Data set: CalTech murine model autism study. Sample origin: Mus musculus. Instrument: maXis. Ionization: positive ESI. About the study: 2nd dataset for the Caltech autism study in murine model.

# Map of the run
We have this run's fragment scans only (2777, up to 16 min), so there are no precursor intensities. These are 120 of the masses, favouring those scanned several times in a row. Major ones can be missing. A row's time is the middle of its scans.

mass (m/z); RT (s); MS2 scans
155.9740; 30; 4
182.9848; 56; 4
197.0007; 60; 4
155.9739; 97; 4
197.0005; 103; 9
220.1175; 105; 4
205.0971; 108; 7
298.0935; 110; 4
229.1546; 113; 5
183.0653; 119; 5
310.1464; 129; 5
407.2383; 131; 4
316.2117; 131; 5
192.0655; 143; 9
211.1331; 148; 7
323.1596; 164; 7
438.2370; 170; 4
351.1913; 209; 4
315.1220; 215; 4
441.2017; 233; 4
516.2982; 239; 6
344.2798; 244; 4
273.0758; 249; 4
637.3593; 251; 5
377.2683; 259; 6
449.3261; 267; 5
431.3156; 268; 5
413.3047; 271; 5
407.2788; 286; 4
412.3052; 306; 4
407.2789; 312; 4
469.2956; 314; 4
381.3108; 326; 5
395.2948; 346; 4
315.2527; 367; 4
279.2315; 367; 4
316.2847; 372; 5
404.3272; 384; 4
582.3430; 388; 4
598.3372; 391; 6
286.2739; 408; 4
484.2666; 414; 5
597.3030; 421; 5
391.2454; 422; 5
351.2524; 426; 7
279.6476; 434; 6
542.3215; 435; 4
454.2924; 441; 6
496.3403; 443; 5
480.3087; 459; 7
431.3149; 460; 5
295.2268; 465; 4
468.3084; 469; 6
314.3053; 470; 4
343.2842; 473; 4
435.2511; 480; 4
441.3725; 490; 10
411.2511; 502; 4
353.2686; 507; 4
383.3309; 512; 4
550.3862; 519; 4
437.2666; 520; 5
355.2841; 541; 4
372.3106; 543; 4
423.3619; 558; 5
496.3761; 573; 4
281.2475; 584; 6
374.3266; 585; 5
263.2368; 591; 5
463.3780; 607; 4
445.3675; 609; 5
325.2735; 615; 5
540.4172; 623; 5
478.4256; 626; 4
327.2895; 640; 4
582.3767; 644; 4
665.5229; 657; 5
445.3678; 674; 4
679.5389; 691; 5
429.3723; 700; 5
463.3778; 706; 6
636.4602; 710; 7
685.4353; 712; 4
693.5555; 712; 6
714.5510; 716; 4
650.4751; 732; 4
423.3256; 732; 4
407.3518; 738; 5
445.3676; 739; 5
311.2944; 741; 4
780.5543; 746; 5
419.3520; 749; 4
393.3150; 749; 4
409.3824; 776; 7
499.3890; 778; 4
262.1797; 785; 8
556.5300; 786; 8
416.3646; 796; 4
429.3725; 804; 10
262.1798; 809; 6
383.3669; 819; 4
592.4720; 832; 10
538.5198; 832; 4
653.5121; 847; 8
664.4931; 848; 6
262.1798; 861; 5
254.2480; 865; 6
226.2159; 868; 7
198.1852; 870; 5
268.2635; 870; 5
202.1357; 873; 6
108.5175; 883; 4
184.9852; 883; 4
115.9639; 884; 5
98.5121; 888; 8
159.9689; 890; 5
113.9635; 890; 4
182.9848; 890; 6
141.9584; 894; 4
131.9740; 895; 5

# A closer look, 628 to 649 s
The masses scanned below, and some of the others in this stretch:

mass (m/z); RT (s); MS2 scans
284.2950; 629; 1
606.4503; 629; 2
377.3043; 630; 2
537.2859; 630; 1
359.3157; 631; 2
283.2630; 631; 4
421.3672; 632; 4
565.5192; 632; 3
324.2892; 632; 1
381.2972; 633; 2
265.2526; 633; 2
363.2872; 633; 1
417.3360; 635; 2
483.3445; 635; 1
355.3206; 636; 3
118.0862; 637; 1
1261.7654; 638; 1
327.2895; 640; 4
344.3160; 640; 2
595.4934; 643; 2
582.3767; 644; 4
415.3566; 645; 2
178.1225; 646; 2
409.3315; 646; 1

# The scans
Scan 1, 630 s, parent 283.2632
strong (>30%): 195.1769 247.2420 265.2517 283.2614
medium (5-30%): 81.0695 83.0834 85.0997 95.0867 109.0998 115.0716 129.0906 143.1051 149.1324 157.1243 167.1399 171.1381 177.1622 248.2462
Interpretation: Composition C18H35O2+; not identified further.

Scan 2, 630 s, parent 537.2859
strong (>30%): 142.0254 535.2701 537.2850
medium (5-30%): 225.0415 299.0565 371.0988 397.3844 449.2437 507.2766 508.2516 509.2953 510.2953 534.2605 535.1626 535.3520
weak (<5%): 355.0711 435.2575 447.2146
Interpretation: Best ion formula, uncertain: C33H37N4O3+.

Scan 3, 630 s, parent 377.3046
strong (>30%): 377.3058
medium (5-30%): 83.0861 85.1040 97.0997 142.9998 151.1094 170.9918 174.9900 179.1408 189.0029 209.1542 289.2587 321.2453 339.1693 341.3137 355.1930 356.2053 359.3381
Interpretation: Best ion formula, uncertain: C24H41O3+.

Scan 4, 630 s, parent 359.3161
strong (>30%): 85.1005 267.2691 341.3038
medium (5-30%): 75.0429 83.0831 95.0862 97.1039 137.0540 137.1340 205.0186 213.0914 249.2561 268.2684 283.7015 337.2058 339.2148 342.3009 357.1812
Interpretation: A weak lead: MG 18:0, C21H42O4, [M+H]+. Confidence 0.58.
Fragment ions: 85.1005 = C6H13+; 95.0862 = C7H11+; 267.2691 = C18H35O+; 341.3038 = C21H41O3+

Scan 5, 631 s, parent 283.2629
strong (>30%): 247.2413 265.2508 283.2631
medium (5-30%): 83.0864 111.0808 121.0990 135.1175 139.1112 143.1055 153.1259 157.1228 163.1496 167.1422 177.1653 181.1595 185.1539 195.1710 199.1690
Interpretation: Composition C18H35O2+; not identified further. A better scan would help confirm this.

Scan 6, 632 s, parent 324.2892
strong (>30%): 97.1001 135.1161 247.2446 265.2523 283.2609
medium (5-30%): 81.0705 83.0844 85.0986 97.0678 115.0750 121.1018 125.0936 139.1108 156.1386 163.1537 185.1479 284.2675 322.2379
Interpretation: Composition C20H38NO2+; not identified further. A better scan would help confirm this.

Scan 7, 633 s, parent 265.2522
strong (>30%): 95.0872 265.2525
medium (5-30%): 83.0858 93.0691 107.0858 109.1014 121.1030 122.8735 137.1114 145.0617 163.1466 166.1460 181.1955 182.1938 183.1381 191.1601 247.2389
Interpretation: Composition C18H33O+; not identified further.

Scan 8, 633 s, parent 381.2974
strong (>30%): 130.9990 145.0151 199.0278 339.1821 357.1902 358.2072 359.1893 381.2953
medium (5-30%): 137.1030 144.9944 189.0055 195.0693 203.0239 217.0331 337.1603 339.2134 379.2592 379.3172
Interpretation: Comes out with scan 4, and the two masses fit one molecule, C21H42O4, as [M+H]+ there and [M+Na]+ here. That would make the ion C21H42NaO4+.

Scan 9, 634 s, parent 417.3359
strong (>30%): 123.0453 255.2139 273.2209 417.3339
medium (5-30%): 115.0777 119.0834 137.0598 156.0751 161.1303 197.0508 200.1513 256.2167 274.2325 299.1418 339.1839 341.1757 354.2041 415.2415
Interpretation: Best ion formula, uncertain: C27H45O3+.

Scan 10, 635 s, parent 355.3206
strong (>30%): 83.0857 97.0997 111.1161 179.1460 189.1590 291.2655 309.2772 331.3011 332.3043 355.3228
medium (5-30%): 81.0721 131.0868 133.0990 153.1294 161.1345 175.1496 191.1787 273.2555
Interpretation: Best ion formula, uncertain: C22H43O3+.

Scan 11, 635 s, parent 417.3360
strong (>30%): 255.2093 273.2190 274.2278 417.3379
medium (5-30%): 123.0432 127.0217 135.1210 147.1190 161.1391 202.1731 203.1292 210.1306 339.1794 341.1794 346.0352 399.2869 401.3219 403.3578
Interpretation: Composition C27H45O3+; not identified further. Much of the strong signal is not assigned to this ion.

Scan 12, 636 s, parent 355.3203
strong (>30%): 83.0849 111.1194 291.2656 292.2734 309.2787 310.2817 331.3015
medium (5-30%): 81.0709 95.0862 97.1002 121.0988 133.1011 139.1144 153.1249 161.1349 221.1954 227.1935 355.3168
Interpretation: Best ion formula, uncertain: C22H43O3+.

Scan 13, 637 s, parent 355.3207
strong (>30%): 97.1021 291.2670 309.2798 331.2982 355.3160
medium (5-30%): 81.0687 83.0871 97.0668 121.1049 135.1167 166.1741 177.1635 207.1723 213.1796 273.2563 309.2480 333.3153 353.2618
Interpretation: Composition C22H43O3+; not identified further.

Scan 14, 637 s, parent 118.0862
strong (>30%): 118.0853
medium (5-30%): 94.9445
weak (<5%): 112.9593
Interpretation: Best ion formula, uncertain: C5H12NO2+. A better scan would help confirm this.

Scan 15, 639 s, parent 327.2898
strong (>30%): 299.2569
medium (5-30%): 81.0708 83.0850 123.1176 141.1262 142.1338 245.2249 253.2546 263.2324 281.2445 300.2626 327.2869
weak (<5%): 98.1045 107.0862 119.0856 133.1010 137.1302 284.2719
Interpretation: Best ion formula, uncertain: C20H39O3+. Another ion of the same compound would help confirm this. Confidence 0.74.
Fragment ions: 81.0708 = C6H9+; 83.0850 = C6H11+; 123.1176 = C9H15+; 299.2569 = C18H35O3+; 327.2869 = C20H39O3+ precursor

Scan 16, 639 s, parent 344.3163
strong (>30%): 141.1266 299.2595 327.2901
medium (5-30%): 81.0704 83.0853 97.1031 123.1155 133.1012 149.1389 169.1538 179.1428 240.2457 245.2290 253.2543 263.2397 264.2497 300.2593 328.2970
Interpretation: Composition C20H42NO3+; not identified further. A better scan would help confirm this.

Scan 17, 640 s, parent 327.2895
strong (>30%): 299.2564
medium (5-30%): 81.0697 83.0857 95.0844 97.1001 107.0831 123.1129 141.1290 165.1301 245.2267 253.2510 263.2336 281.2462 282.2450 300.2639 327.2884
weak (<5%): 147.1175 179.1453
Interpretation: Best ion formula, uncertain: C20H39O3+. Another ion of the same compound would help confirm this.

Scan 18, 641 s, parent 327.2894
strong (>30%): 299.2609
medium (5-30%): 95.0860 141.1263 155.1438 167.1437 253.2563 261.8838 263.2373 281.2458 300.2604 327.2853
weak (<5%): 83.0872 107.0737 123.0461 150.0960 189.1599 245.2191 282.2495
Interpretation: Best ion formula, uncertain: C20H39O3+. Another ion of the same compound would help confirm this.

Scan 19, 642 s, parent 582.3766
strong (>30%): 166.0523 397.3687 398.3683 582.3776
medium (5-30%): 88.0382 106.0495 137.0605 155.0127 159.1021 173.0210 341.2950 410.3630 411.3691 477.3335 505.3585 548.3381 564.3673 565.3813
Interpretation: Likely the lipid LPS 22:0 (C28H56NO9P, [M+H]+). Confidence 0.82.
Fragment ions: 106.0495 = C3H8NO3+; 137.0605 = C8H9O2+; 159.1021 = C8H15O3+; 173.0210 = C3H10O6P+; 397.3687 = C25H49O3+; 410.3630 = C25H48NO3+; 477.3335 = C25H50O6P+; 564.3673 = C28H55NO8P+; 582.3776 = C28H57NO9P+ precursor

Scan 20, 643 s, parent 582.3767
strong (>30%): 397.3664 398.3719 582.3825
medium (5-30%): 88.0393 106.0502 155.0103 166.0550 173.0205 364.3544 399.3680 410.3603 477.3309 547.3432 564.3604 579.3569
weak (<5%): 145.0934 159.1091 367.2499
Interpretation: Fragments with one fitting formula: 106.0502 C3H8NO3+, 88.0393 C3H6NO2+.

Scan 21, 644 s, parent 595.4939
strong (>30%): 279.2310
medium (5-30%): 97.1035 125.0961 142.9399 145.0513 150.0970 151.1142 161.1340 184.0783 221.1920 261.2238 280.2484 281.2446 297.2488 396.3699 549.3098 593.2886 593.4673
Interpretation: Best ion formula, uncertain: C36H67O6+.
Fragment ions: 125.0961 = C8H13O+; 279.2310 = C18H31O2+

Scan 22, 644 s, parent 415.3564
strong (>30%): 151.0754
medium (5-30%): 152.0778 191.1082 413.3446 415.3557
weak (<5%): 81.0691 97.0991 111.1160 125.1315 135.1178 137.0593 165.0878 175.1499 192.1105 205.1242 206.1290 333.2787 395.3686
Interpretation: C28H47O2+; most likely C28H46O2 as [M+H]+. No structure assigned. A better scan would help confirm this. Confidence 0.71.
Fragment ions: 151.0754 = C9H11O2+; 415.3557 = C28H47O2+ precursor
Ranked candidates for C28H46O2 [M+H]+: CC(=CCCC(C)CCCC1(C)CCc2cc(O)c(C)c(C)c2O1)CCCC(C)C, p=9%; CC(C)=CCCC(C)CCCC(C)CCCC1(C)CCc2cc(O)c(C)c(C)c2O1, p=9%; CC(=CCCC1(C)CCc2cc(O)c(C)c(C)c2O1)CCCC(C)CCCC(C)C, p=8%; CC(C)=CCCC(C)CCCC(C)CCCC1(C)CCc2c(C)c(O)cc(C)c2O1, p=7%; CC(=CCCC1(C)CCc2c(C)c(O)cc(C)c2O1)CCCC(C)CCCC(C)C, p=5%; none of these, p=62%

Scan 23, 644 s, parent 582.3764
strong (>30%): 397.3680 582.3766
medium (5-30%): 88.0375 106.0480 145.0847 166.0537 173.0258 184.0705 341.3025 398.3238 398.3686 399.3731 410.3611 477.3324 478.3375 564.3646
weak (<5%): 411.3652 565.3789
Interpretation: Likely the lipid LPS 22:0 (C28H56NO9P, [M+H]+). Confidence 0.76.
Fragment ions: 397.3680 = C25H49O3+; 410.3611 = C25H48NO3+; 477.3324 = C25H50O6P+; 564.3646 = C28H55NO8P+; 582.3766 = C28H57NO9P+ precursor

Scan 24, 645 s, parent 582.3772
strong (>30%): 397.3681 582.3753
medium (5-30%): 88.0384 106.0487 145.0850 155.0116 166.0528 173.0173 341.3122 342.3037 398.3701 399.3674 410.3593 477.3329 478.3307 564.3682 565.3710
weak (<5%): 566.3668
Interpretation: Likely the lipid LPS 22:0 (C28H56NO9P, [M+H]+). A better scan would help confirm this. Confidence 0.71.
Fragment ions: 88.0384 = C3H6NO2+; 145.0850 = C7H13O3+; 397.3681 = C25H49O3+; 477.3329 = C25H50O6P+; 478.3307 = C24H49NO6P+; 582.3753 = C28H57NO9P+ precursor

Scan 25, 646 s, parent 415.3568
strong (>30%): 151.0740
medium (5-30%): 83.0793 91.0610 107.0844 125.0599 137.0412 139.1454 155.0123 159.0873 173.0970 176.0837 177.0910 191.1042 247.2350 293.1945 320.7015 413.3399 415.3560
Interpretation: Best ion formula, uncertain: C28H47O2+. A better scan would help confirm this.

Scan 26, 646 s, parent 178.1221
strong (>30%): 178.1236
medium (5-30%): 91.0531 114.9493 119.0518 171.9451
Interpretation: Composition C11H16NO+; not identified further.

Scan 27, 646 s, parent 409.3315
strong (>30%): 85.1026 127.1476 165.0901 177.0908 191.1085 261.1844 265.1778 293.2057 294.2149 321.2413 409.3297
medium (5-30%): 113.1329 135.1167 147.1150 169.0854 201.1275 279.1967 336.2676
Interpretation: Best ion formula, uncertain: C25H45O4+.

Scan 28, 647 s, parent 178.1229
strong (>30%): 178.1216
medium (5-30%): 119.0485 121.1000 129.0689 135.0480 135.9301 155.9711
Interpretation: Composition C11H16NO+; not identified further. A better scan would help confirm this. Confidence 0.97.
Fragment ions: 119.0485 = C8H7O+; 129.0689 = C10H9+; 178.1216 = C11H16NO+ precursor

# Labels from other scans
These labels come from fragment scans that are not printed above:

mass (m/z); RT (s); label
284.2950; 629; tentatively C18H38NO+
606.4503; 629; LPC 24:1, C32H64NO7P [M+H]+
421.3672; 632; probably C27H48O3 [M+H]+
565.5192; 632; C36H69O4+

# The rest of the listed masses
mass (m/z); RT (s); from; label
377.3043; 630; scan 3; tentatively C24H41O3+
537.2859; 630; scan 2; tentatively C33H37N4O3+
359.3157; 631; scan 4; tentatively MG 18:0, C21H42O4 [M+H]+
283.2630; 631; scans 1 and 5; probably C18H35O2+
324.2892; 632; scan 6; probably C20H38NO2+
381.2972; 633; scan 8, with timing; probably [M+Na]+ of the molecule that gives 359.3157 (tentatively MG 18:0)
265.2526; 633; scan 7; probably C18H33O+
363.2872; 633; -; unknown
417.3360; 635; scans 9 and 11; tentatively C27H45O3+
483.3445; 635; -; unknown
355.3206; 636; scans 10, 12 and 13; tentatively C22H43O3+
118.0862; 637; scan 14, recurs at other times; tentatively C5H12NO2+ (perhaps background, or a peak's tail)
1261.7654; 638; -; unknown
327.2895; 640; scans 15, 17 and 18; tentatively C20H39O3+
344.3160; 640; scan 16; probably C20H42NO3+
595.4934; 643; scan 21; tentatively C36H67O6+
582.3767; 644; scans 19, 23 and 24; likely LPS 22:0, C28H56NO9P [M+H]+
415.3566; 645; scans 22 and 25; probably C28H46O2 [M+H]+
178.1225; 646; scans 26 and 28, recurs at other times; probably C11H16NO+ (perhaps background, or a peak's tail)
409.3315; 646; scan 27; tentatively C25H45O4+

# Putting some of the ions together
- At 631 s, 2 masses probably come from one molecule, tentatively MG 18:0 (C21H42O4): 359.3157 [M+H]+ and 381.2972 [M+Na]+.